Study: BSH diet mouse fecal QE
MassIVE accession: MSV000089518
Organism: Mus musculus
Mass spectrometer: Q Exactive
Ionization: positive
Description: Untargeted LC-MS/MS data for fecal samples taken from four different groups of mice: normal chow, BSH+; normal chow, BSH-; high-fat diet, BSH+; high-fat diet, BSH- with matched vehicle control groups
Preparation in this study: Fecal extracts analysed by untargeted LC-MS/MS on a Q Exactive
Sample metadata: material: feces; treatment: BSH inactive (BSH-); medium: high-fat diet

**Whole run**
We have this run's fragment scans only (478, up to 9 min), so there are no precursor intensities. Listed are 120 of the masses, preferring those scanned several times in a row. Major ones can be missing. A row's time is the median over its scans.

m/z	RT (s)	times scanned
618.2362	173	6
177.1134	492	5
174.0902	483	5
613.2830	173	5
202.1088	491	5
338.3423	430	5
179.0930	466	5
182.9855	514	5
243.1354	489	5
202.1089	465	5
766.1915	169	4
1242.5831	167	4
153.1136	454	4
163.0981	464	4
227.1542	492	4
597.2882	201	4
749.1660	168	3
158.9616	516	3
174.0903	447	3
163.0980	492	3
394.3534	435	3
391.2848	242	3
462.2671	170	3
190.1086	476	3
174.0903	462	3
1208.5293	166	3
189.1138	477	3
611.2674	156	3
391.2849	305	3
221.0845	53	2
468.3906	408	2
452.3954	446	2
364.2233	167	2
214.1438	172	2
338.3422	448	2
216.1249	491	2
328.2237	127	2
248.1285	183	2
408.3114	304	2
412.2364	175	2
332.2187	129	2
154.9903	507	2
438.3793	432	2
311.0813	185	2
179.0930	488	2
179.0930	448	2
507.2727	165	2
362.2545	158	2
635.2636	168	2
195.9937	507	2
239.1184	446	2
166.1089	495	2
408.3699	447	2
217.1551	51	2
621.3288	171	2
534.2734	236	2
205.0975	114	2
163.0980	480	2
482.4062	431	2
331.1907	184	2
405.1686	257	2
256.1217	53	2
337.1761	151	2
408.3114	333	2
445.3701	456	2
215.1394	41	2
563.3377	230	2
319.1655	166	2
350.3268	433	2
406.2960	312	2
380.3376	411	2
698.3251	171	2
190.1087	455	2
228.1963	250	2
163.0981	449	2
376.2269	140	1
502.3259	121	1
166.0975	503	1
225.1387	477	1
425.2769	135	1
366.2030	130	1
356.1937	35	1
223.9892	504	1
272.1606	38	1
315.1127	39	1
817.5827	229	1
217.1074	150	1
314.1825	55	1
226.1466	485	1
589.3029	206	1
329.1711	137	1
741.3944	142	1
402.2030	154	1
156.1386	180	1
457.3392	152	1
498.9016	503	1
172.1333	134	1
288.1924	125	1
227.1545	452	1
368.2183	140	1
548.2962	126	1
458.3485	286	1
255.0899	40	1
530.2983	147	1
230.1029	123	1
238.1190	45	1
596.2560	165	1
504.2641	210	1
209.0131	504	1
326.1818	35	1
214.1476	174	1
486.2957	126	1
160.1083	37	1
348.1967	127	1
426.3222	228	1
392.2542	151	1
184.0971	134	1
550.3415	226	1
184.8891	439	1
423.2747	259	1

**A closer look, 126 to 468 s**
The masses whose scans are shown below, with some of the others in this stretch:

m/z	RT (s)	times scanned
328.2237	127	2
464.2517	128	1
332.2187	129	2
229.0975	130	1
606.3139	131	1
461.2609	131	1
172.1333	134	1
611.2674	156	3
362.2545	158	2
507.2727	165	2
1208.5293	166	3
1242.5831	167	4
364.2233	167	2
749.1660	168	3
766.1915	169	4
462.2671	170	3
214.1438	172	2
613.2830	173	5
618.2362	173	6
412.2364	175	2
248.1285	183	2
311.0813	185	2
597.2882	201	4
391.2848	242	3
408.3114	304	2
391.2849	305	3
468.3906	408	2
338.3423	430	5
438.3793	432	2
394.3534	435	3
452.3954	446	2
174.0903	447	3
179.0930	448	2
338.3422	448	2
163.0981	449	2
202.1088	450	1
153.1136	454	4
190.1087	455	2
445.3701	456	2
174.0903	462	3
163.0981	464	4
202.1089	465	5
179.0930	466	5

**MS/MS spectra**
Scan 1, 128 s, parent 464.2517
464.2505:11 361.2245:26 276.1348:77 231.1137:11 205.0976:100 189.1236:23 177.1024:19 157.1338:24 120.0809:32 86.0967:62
C22H34N5O6+; most likely C22H33N5O6 as [M+H]+. No structure assigned. Likely class: Polypeptides.
Peaks: 464.2505 precursor | 361.2245 C19H29N4O3+ | 276.1348 C14H18N3O3+ | 231.1137 C13H15N2O2+ | 205.0976 C11H13N2O2+ | 189.1236 C8H17N2O3+ | 177.1024 C10H13N2O+ | 157.1338 C8H17N2O+ | 120.0809 C8H10N+ | 86.0967 C5H12N+
Ranked candidates for C22H33N5O6 [M+H]+: CCC(C)C(NC(=O)C(C)NC(=O)CNC(=O)C(N)Cc1ccccc1)C(=O)NCC(=O)O (in silico) 16% | other 84%

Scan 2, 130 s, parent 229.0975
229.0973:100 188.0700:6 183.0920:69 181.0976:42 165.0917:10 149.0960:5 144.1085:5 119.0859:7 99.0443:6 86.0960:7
The ion is C13H13N2O2+.
Peaks: 229.0973 precursor | 188.0700 C11H10NO2+ (C2H3N lost) | 183.0920 C12H11N2+ (CH2O2 lost) | 119.0859 C9H11+ | 99.0443 C5H7O2+
Ranked candidates for C13H12N2O2 [M+H]+: CC1=NC(C(=O)O)Cc2c1[nH]c1ccccc21 16% | 1,4,10,10a-tetrahydrophenazine-1-carboxylic acid, O=C(O)C1C=CCC2=Nc3ccccc3NC21 5% | 2-[1-(2-cyanoethyl)indol-3-yl]acetic acid, N#CCCn1cc(CC(=O)O)c2ccccc21 4% | 2-(ethynylamino)-3-(1H-indol-3-yl)propanoic acid, C#CNC(Cc1c[nH]c2ccccc12)C(=O)O 3% | other 72%

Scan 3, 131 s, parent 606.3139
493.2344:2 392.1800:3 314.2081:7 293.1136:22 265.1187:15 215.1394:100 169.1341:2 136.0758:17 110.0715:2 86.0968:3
C29H44N5O9+; most likely C29H43N5O9 as [M+H]+. No structure assigned.
Peaks: 314.2081 C15H28N3O4+ | 293.1136 C14H17N2O5+ | 265.1187 C13H17N2O4+ | 215.1394 C10H19N2O3+ | 136.0758 C8H10NO+
Ranked candidates for C29H43N5O9 [M+H]+: CC(C)C(NC(=O)C1CCCN1C(=O)C(NC(=O)C(CCC(=O)O)NC(=O)C(N)Cc1ccc(O)cc1)C(C)C)C(=O)O (in silico) 17% | other 83%

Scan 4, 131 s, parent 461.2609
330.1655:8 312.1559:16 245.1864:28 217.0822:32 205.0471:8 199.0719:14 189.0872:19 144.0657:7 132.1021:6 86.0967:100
C20H37N4O8+; most likely C20H36N4O8 as [M+H]+. No structure assigned. Likely class: Polypeptides.
Peaks: 330.1655 C14H24N3O6+ | 312.1559 C14H22N3O5+ | 245.1864 C12H25N2O3+ | 217.0822 C8H13N2O5+ | 199.0719 C8H11N2O4+ | 189.0872 C7H13N2O4+ | 144.0657 C6H10NO3+ | 132.1021 C6H14NO2+ | 86.0967 C5H12N+

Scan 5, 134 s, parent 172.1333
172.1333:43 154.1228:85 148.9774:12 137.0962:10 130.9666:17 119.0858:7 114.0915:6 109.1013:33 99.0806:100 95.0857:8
The ion is C9H18NO2+.
Peaks: 172.1333 precursor | 154.1228 C9H16NO+ (H2O lost) | 137.0962 C9H13O+ (H2O + NH3 lost) | 119.0858 C9H11+ (2 H2O + NH3 lost) | 114.0915 C6H12NO+ (C3H6O lost) | 109.1013 C8H13+ (CH5NO2 lost) | 99.0806 C6H11O+ (C3H7NO lost) | 95.0857 C7H11+ (C2H7NO2 lost)

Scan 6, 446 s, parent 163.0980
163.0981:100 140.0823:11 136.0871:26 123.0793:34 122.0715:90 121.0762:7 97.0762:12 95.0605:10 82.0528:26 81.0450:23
The ion is C8H11N4+.
Peaks: 163.0981 precursor | 136.0871 C7H10N3+ (HCN lost) | 123.0793 C6H9N3+• | 122.0715 C6H8N3+ (C2H3N lost) | 121.0762 C7H9N2+ (CH2N2 lost) | 97.0762 C5H9N2+ (C3H2N2 lost) | 95.0605 C5H7N2+ (C3H4N2 lost) | 81.0450 C4H5N2+ (C4H6N2 lost)

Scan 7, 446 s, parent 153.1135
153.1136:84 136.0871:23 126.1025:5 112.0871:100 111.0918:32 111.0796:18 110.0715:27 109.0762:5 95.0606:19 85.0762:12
The ion is C7H13N4+.
Peaks: 153.1136 precursor | 136.0871 C7H10N3+ (NH3 lost) | 126.1025 C6H12N3+ (HCN lost) | 112.0871 C5H10N3+ (C2H3N lost) | 111.0918 C6H11N2+ (CH2N2 lost) | 110.0715 C5H8N3+ (C2H5N lost) | 109.0762 C6H9N2+ (CH4N2 lost) | 95.0606 C5H7N2+ (C2H6N2 lost) | 85.0762 C4H9N2+ (C3H4N2 lost)

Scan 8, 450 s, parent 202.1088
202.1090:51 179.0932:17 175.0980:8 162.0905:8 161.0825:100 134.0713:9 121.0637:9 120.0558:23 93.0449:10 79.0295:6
The ion is C10H12N5+.
Peaks: 202.1090 precursor | 175.0980 C9H11N4+ (HCN lost) | 161.0825 C8H9N4+ (C2H3N lost) | 134.0713 C7H8N3+ (C3H4N2 lost) | 120.0558 C6H6N3+ (C4H6N2 lost) | 93.0449 C5H5N2+ | 79.0295 C4H3N2+

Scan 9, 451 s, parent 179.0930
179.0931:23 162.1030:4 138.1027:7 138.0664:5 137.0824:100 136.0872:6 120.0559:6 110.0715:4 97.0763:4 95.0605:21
The ion is C8H11N4O+.
Peaks: 179.0931 precursor | 138.0664 C6H8N3O+ (C2H3N lost) | 137.0824 C6H9N4+ (C2H2O lost) | 136.0872 C7H10N3+ (HNCO lost) | 120.0559 C6H6N3+ (C2H5NO lost) | 110.0715 C5H8N3+ (C3H3NO lost) | 95.0605 C5H7N2+ (C3H4N2O lost)

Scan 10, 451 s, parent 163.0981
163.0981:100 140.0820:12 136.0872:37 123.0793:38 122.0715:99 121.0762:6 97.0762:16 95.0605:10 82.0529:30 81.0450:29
The ion is C8H11N4+.
Peaks: 163.0981 precursor | 136.0872 C7H10N3+ (HCN lost) | 123.0793 C6H9N3+• | 122.0715 C6H8N3+ (C2H3N lost) | 121.0762 C7H9N2+ (CH2N2 lost) | 97.0762 C5H9N2+ (C3H2N2 lost) | 95.0605 C5H7N2+ (C3H4N2 lost) | 81.0450 C4H5N2+ (C4H6N2 lost)

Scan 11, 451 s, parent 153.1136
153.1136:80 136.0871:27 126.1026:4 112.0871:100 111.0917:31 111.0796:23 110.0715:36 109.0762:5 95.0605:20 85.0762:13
The ion is C7H13N4+.
Peaks: 153.1136 precursor | 136.0871 C7H10N3+ (NH3 lost) | 126.1026 C6H12N3+ (HCN lost) | 112.0871 C5H10N3+ (C2H3N lost) | 111.0917 C6H11N2+ (CH2N2 lost) | 110.0715 C5H8N3+ (C2H5N lost) | 109.0762 C6H9N2+ (CH4N2 lost) | 95.0605 C5H7N2+ (C2H6N2 lost) | 85.0762 C4H9N2+ (C3H4N2 lost)

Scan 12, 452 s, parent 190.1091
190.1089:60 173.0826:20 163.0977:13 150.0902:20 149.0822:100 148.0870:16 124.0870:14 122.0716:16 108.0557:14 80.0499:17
The ion is C9H12N5+.
Peaks: 190.1089 precursor | 173.0826 C9H9N4+ (NH3 lost) | 163.0977 C8H11N4+ (HCN lost) | 150.0902 C7H10N4+• | 149.0822 C7H9N4+ (C2H3N lost) | 148.0870 C8H10N3+ (CH2N2 lost) | 124.0870 C6H10N3+ (C3H2N2 lost) | 122.0716 C6H8N3+ (C3H4N2 lost) | 108.0557 C5H6N3+ (C4H6N2 lost) | 80.0499 C5H6N+

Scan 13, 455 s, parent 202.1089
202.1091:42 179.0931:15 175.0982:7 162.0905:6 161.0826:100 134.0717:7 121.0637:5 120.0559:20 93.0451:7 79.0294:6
The ion is C10H12N5+.
Peaks: 202.1091 precursor | 175.0982 C9H11N4+ (HCN lost) | 161.0826 C8H9N4+ (C2H3N lost) | 134.0717 C7H8N3+ (C3H4N2 lost) | 120.0559 C6H6N3+ (C4H6N2 lost) | 93.0451 C5H5N2+ | 79.0294 C4H3N2+

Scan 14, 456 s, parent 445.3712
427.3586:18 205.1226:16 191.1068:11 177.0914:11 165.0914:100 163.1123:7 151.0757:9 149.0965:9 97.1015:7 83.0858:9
Formula only (level 4): C26H52O3S, [M+H]+.
Peaks: 163.1123 C11H15O+ | 149.0965 C10H13O+ | 97.1015 C7H13+ | 83.0858 C6H11+

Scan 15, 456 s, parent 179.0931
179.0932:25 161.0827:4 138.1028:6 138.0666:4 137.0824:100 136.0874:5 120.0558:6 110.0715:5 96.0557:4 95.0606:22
The ion is C8H11N4O+.
Peaks: 179.0932 precursor | 138.0666 C6H8N3O+ (C2H3N lost) | 137.0824 C6H9N4+ (C2H2O lost) | 136.0874 C7H10N3+ (HNCO lost) | 120.0558 C6H6N3+ (C2H5NO lost) | 110.0715 C5H8N3+ (C3H3NO lost) | 95.0606 C5H7N2+ (C3H4N2O lost)

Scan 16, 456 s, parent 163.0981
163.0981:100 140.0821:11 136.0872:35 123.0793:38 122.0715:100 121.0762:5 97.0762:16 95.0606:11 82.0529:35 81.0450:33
The ion is C8H11N4+.
Peaks: 163.0981 precursor | 136.0872 C7H10N3+ (HCN lost) | 123.0793 C6H9N3+• | 122.0715 C6H8N3+ (C2H3N lost) | 121.0762 C7H9N2+ (CH2N2 lost) | 97.0762 C5H9N2+ (C3H2N2 lost) | 95.0606 C5H7N2+ (C3H4N2 lost) | 81.0450 C4H5N2+ (C4H6N2 lost)

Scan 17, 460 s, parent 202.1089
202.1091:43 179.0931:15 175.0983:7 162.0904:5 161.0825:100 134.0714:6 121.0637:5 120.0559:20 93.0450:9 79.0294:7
The ion is C10H12N5+.
Peaks: 202.1091 precursor | 175.0983 C9H11N4+ (HCN lost) | 161.0825 C8H9N4+ (C2H3N lost) | 134.0714 C7H8N3+ (C3H4N2 lost) | 120.0559 C6H6N3+ (C4H6N2 lost) | 93.0450 C5H5N2+ | 79.0294 C4H3N2+

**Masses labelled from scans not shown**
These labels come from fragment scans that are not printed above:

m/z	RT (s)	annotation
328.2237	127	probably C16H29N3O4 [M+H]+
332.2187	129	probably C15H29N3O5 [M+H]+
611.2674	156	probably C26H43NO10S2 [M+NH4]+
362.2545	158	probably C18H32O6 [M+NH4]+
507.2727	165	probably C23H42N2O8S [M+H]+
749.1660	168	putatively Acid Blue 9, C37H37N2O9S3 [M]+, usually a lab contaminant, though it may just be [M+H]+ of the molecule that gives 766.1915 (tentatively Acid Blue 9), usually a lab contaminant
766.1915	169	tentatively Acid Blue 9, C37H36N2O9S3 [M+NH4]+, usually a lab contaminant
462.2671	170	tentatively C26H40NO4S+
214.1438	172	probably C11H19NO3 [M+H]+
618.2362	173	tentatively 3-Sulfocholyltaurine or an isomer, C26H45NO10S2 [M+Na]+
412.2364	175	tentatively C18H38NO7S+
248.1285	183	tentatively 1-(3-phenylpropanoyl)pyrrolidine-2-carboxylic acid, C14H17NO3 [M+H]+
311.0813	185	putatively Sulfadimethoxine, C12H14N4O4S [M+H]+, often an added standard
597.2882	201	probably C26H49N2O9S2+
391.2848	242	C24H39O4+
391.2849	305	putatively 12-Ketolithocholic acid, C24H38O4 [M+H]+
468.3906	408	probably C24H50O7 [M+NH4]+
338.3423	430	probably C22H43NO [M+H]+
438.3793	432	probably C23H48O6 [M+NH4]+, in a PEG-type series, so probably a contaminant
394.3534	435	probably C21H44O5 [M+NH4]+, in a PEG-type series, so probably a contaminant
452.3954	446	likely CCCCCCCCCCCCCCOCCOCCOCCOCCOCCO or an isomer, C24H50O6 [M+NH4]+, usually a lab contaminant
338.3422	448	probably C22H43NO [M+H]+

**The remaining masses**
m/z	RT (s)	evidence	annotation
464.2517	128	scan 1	probably C22H33N5O6 [M+H]+
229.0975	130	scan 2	C13H13N2O2+
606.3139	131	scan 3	probably C29H43N5O9 [M+H]+
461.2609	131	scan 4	probably C20H36N4O8 [M+H]+
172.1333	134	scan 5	C9H18NO2+
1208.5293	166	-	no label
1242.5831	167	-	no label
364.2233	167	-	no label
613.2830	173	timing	probably [M+NH4]+ of the molecule that gives 618.2362 (tentatively 3-Sulfocholyltaurine or an isomer)
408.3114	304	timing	probably [M+NH4]+ of the molecule that gives 391.2849 (putatively 12-Ketolithocholic acid)
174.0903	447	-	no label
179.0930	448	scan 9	C8H11N4O+
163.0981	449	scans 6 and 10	C8H11N4+
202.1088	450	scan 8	C10H12N5+
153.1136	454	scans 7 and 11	C7H13N4+
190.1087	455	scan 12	C9H12N5+
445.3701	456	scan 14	probably C26H52O3S [M+H]+
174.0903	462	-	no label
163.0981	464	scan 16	C8H11N4+
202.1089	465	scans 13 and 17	C10H12N5+
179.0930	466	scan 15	C8H11N4O+

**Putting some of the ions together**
- At 173 s, 2 masses probably come from one molecule, tentatively 3-Sulfocholyltaurine or an isomer (C26H45NO10S2): 618.2362 [M+Na]+ and 613.2830 [M+NH4]+.
- At 305 s, 2 masses probably come from one molecule, putatively 12-Ketolithocholic acid (C24H38O4): 391.2849 [M+H]+ and 408.3114 [M+NH4]+.